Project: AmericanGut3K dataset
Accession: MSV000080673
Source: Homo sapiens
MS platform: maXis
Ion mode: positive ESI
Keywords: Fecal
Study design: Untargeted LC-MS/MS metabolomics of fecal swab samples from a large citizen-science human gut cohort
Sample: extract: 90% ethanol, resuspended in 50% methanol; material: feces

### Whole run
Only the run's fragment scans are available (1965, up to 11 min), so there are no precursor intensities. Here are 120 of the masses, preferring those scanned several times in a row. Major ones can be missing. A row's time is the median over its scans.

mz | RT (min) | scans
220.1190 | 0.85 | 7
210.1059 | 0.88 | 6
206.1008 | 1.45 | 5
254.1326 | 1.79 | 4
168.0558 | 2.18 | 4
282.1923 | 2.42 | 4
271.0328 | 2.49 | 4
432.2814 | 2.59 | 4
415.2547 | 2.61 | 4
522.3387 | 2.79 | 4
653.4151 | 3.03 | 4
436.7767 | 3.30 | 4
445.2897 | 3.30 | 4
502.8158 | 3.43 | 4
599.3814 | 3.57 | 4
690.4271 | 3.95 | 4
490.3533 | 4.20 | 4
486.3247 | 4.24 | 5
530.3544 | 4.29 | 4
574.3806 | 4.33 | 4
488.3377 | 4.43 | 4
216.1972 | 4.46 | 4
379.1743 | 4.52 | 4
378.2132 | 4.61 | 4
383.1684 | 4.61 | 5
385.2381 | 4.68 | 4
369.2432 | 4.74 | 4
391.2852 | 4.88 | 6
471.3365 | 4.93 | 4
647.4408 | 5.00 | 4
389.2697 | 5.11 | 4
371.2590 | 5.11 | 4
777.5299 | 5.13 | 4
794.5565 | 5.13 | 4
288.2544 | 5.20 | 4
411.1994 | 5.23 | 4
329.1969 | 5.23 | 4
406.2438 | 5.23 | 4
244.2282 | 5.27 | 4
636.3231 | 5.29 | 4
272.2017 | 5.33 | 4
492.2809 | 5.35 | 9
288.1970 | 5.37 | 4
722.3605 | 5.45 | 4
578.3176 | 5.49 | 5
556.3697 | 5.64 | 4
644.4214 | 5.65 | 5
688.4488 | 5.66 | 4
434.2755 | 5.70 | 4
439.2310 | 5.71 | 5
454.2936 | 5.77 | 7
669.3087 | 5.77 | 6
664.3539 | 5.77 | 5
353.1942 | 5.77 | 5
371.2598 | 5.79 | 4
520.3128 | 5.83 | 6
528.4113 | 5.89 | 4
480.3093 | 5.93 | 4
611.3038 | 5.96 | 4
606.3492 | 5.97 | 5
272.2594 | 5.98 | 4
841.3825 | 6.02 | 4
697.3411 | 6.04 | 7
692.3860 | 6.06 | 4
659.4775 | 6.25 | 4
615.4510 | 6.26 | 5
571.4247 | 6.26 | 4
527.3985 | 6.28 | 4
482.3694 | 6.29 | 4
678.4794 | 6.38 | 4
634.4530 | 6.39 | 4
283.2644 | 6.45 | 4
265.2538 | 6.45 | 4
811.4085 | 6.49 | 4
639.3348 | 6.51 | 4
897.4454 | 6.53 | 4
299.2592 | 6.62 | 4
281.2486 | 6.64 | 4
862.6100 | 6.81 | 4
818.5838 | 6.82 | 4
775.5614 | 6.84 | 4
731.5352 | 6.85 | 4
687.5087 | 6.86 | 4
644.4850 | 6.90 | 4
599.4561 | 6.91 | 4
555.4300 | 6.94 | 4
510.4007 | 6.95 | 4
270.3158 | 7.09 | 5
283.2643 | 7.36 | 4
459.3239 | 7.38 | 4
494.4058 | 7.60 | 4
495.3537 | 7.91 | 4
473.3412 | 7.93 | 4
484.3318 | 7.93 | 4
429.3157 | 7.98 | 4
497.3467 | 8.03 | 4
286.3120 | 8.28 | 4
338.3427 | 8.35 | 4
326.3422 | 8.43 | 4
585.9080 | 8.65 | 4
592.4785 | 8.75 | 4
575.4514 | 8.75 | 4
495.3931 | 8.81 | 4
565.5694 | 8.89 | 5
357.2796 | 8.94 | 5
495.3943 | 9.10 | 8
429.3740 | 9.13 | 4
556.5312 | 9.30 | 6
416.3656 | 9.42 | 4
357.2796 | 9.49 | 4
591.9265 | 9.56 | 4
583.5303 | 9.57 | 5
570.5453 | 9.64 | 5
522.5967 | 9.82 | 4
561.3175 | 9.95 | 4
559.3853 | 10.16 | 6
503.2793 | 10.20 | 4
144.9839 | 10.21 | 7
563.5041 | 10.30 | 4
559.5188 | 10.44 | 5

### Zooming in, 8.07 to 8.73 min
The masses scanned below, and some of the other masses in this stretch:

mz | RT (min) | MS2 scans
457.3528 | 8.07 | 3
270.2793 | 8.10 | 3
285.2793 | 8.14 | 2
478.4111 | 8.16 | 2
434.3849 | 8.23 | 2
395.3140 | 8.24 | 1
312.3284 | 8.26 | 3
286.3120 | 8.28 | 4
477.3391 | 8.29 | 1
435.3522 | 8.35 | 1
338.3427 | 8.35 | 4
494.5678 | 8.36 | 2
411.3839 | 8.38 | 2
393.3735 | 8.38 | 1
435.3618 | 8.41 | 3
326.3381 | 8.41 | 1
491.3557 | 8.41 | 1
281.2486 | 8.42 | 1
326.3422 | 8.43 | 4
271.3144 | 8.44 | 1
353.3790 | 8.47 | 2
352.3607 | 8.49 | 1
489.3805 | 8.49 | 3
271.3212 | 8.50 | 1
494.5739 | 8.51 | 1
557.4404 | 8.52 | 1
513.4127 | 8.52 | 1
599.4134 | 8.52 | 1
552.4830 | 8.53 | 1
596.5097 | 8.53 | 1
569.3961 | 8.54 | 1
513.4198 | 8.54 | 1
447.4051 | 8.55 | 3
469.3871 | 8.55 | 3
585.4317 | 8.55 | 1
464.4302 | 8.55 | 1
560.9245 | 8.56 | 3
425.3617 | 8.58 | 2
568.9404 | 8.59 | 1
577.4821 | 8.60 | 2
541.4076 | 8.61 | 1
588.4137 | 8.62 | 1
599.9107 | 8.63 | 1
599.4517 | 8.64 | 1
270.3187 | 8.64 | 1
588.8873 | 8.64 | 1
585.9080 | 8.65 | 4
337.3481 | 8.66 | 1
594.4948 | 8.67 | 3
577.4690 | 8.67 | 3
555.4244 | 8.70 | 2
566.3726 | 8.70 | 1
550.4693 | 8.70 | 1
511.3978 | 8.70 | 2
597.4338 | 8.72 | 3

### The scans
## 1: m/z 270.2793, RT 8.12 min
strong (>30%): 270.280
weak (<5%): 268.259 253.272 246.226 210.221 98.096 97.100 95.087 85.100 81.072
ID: Ion formula probably C17H36NO+.

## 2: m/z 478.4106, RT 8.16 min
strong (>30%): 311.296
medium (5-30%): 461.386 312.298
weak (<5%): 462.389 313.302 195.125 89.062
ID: The ion is C26H56NO6+. Some main peaks are unassigned, so the spectrum may be mixed.

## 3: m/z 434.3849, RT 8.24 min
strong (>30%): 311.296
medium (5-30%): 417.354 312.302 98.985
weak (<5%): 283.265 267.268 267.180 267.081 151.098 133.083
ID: The ion is C24H52NO5+. Some main peaks are unassigned, so the spectrum may be mixed.

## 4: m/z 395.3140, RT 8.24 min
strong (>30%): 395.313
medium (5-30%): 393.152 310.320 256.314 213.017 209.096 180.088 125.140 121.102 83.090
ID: Ion formula probably C24H43O4+. A better scan would help confirm this.

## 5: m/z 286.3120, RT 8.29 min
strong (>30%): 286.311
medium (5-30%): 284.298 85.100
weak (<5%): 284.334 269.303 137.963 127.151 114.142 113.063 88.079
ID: Ion formula probably C18H40NO+. A better scan would help confirm this.

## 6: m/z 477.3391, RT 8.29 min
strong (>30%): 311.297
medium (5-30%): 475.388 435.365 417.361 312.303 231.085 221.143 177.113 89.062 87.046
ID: Ion formula probably C25H49O8+. A better scan would help confirm this.

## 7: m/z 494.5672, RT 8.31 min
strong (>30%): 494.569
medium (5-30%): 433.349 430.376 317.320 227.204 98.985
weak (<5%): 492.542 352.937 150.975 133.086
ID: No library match. No formula scored well.

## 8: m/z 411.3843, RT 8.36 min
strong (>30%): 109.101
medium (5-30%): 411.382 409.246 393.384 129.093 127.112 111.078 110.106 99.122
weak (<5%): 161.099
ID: C26H51O3+; most likely C26H50O3 as [M+H]+. No structure assigned. A better scan would help confirm this. (p = 0.70).
Ranked candidates for C26H50O3 [M+H]+: 4-(oxolan-2-yl)butan-2-yl octadecanoate, CCCCCCCCCCCCCCCCCC(=O)OC(C)CCC1CCCO1: 0.11 | other: 0.89

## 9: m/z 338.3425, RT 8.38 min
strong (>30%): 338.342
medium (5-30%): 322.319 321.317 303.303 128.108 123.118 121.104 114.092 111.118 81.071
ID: The ion is C22H44NO+. A better scan would help confirm this.

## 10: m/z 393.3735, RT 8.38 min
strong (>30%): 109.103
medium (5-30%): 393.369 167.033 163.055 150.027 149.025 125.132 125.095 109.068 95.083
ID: Comes out with scan 8, and together they fit one molecule, C26H50O3, as [M+H]+ there and [M+H-H2O]+ here. The ion is then C26H49O2+.

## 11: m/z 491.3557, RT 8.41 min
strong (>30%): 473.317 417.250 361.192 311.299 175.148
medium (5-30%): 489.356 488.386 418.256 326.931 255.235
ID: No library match. No formula scored well.

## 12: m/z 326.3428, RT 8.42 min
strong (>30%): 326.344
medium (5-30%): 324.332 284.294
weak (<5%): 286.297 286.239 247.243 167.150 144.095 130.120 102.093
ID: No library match. No formula scored well. Mass differences fit C3H6 to 284.294.

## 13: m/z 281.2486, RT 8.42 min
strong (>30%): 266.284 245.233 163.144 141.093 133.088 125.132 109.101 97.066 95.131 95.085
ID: Ion formula probably C18H33O2+. A better scan would help confirm this. Some main peaks are unassigned, so the spectrum may be mixed.

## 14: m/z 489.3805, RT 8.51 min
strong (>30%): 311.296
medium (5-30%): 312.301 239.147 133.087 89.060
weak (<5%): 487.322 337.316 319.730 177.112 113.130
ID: The ion is C27H53O7+. A better scan would help confirm this.

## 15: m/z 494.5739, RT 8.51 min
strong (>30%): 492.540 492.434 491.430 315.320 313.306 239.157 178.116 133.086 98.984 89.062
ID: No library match. No formula scored well.

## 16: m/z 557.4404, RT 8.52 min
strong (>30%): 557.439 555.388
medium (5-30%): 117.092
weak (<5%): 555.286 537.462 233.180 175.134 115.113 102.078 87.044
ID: Ion formula probably C30H62NaO7+. Another ion of the same compound would help confirm this.

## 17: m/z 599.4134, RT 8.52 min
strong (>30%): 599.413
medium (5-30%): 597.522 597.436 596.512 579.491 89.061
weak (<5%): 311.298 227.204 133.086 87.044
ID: Ion formula probably C33H59O9+. A better scan would help confirm this.

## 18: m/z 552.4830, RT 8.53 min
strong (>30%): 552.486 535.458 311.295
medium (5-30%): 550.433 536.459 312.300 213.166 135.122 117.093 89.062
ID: The ion is C30H66NO7+. A better scan would help confirm this. Some main peaks are unassigned, so the spectrum may be mixed.

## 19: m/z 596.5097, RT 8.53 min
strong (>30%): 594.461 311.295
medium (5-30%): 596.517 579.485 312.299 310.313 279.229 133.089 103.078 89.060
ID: C32H70NO8+; most likely C32H66O8 as [M+NH4]+. No structure assigned. A better scan would help confirm this. (p = 0.70).
Ranked candidates for C32H66O8 [M+NH4]+: CCCCCCCCCCCCCCCCCCOCCOCCOCCOCCOCCOCCOCCO: 0.24 | other: 0.76

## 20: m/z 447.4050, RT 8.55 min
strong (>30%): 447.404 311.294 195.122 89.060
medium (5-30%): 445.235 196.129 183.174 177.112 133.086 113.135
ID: The ion is C26H55O5+. (p = 0.95) Likely class: Organooxygen compounds.

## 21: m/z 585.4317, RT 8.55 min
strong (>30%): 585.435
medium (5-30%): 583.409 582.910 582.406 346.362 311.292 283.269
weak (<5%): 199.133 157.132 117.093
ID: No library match. No formula scored well.

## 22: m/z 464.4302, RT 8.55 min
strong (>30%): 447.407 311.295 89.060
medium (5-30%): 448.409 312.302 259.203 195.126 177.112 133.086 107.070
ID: C26H58NO5+; most likely C26H54O5 as [M+NH4]+. No structure assigned.

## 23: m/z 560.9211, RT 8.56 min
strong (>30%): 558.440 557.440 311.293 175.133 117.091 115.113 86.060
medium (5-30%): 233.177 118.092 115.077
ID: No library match. No formula scored well. Low-mass fragments fit 117.091 C6H13O2+, 86.060 C4H8NO+.

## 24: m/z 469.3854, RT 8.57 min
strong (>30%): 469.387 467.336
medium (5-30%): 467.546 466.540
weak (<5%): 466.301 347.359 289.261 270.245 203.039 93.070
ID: Appears at about the same time as scan 22, and the two masses fit one molecule, C26H54O5, as [M+NH4]+ there and [M+Na]+ here. The ion is then C26H54NaO5+.

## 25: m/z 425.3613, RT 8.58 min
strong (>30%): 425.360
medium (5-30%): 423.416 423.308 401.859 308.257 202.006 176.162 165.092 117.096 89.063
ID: Ion formula probably C26H49O4+. A better scan would help confirm this.

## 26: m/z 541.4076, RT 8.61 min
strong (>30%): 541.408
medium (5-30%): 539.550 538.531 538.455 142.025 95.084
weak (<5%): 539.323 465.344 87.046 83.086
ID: Ion formula probably C29H58NaO7+. Another ion of the same compound would help confirm this.

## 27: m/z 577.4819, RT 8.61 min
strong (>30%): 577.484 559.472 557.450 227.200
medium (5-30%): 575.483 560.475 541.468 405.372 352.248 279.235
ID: The ion is C36H65O5+.

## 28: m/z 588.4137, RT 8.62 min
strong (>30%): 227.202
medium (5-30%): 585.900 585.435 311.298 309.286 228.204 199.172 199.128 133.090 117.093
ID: Ion formula probably C31H58NO9+. A better scan would help confirm this.

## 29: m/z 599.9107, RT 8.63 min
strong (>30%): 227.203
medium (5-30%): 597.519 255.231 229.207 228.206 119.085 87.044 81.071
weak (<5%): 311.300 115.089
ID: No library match. No formula scored well. Low-mass fragments fit 119.085 C9H11+, 87.044 C4H7O2+, 81.071 C6H9+.

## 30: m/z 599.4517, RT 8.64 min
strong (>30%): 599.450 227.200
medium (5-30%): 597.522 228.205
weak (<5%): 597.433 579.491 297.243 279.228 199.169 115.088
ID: Ion formula probably C32H64NaO8+. Another ion of the same compound would help confirm this. (p = 0.71)

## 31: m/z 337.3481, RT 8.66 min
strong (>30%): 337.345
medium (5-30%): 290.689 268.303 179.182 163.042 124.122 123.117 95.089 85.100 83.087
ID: Ion formula probably C23H45O+. A better scan would help confirm this.

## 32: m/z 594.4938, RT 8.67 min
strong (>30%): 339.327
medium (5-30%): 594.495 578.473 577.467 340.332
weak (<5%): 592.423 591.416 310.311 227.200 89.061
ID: C32H68NO8+; most likely C32H64O8 as [M+NH4]+. No structure assigned. Some main peaks are unassigned, so the spectrum may be mixed.

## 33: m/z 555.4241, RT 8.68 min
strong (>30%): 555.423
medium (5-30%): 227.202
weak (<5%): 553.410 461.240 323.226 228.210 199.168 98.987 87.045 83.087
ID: The ion is C30H60NaO7+. A better scan would help confirm this.

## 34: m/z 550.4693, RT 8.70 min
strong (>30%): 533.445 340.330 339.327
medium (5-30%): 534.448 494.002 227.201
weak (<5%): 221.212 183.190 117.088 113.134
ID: C30H64NO7+; most likely C30H60O7 as [M+NH4]+. No structure assigned. Some main peaks are unassigned, so the spectrum may be mixed.

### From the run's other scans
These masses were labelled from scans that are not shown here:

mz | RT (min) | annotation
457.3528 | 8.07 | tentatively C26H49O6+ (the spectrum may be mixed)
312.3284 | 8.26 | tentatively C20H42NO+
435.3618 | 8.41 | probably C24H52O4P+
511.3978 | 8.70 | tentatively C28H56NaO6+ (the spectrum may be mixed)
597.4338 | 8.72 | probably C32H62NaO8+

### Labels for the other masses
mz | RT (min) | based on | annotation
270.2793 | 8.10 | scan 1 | tentatively C17H36NO+
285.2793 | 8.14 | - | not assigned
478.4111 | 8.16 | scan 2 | probably C26H56NO6+ (the spectrum may be mixed)
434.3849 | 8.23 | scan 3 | probably C24H52NO5+ (the spectrum may be mixed)
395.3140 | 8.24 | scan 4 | tentatively C24H43O4+
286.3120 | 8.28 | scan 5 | tentatively C18H40NO+
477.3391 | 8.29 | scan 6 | tentatively C25H49O8+
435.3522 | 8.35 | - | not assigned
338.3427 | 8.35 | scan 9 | probably C22H44NO+
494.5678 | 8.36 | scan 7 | not assigned
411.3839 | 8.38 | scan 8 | probably C26H50O3 [M+H]+
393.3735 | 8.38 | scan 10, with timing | probably [M+H-H2O]+ of the molecule that gives 411.3839 (C26H50O3)
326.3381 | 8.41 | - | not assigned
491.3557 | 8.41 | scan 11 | not assigned
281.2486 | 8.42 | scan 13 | tentatively C18H33O2+ (the spectrum may be mixed)
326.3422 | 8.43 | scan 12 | not assigned
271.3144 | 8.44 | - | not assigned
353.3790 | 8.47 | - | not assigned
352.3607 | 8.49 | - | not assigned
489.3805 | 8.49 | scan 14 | probably C27H53O7+
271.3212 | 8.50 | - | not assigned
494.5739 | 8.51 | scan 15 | not assigned
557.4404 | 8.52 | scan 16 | tentatively C30H62NaO7+
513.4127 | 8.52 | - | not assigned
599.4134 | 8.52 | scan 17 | tentatively C33H59O9+
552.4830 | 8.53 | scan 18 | probably C30H66NO7+ (the spectrum may be mixed)
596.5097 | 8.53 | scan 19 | probably C32H66O8 [M+NH4]+
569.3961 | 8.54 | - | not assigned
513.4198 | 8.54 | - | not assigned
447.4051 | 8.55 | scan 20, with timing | probably [M+H]+ of the molecule that gives 464.4302 (C26H54O5)
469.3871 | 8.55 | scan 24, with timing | probably [M+Na]+ of the molecule that gives 464.4302 (C26H54O5)
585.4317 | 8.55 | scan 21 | not assigned
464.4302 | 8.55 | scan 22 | probably C26H54O5 [M+NH4]+
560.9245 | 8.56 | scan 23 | not assigned
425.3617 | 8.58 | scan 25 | tentatively C26H49O4+
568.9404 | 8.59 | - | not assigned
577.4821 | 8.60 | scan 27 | probably C36H65O5+
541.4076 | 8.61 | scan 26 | tentatively C29H58NaO7+
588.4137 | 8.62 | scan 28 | tentatively C31H58NO9+
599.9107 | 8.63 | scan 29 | not assigned
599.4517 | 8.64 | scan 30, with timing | probably [M+Na]+ of the molecule that gives 594.4948 (C32H64O8)
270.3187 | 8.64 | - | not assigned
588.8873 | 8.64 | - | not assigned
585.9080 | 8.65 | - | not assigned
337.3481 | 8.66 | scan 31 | tentatively C23H45O+
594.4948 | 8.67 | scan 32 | probably C32H64O8 [M+NH4]+ (the spectrum may be mixed)
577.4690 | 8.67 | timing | probably [M+H]+ of the molecule that gives 594.4948 (C32H64O8)
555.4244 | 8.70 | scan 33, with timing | probably [M+Na]+ of the molecule that gives 550.4693 (C30H60O7)
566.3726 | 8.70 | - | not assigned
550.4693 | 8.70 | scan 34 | probably C30H60O7 [M+NH4]+ (the spectrum may be mixed)

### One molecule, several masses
- At 8.38 min, 2 masses probably come from one molecule, C26H50O3: 411.3839 [M+H]+ and 393.3735 [M+H-H2O]+.
- At 8.55 min, 3 masses probably come from one molecule, C26H54O5: 464.4302 [M+NH4]+, 447.4051 [M+H]+ and 469.3871 [M+Na]+.
- At 8.67 min, 3 masses probably come from one molecule, C32H64O8: 594.4948 [M+NH4]+, 577.4690 [M+H]+ and 599.4517 [M+Na]+.
- At 8.70 min, 2 masses probably come from one molecule, C30H60O7: 550.4693 [M+NH4]+ and 555.4244 [M+Na]+.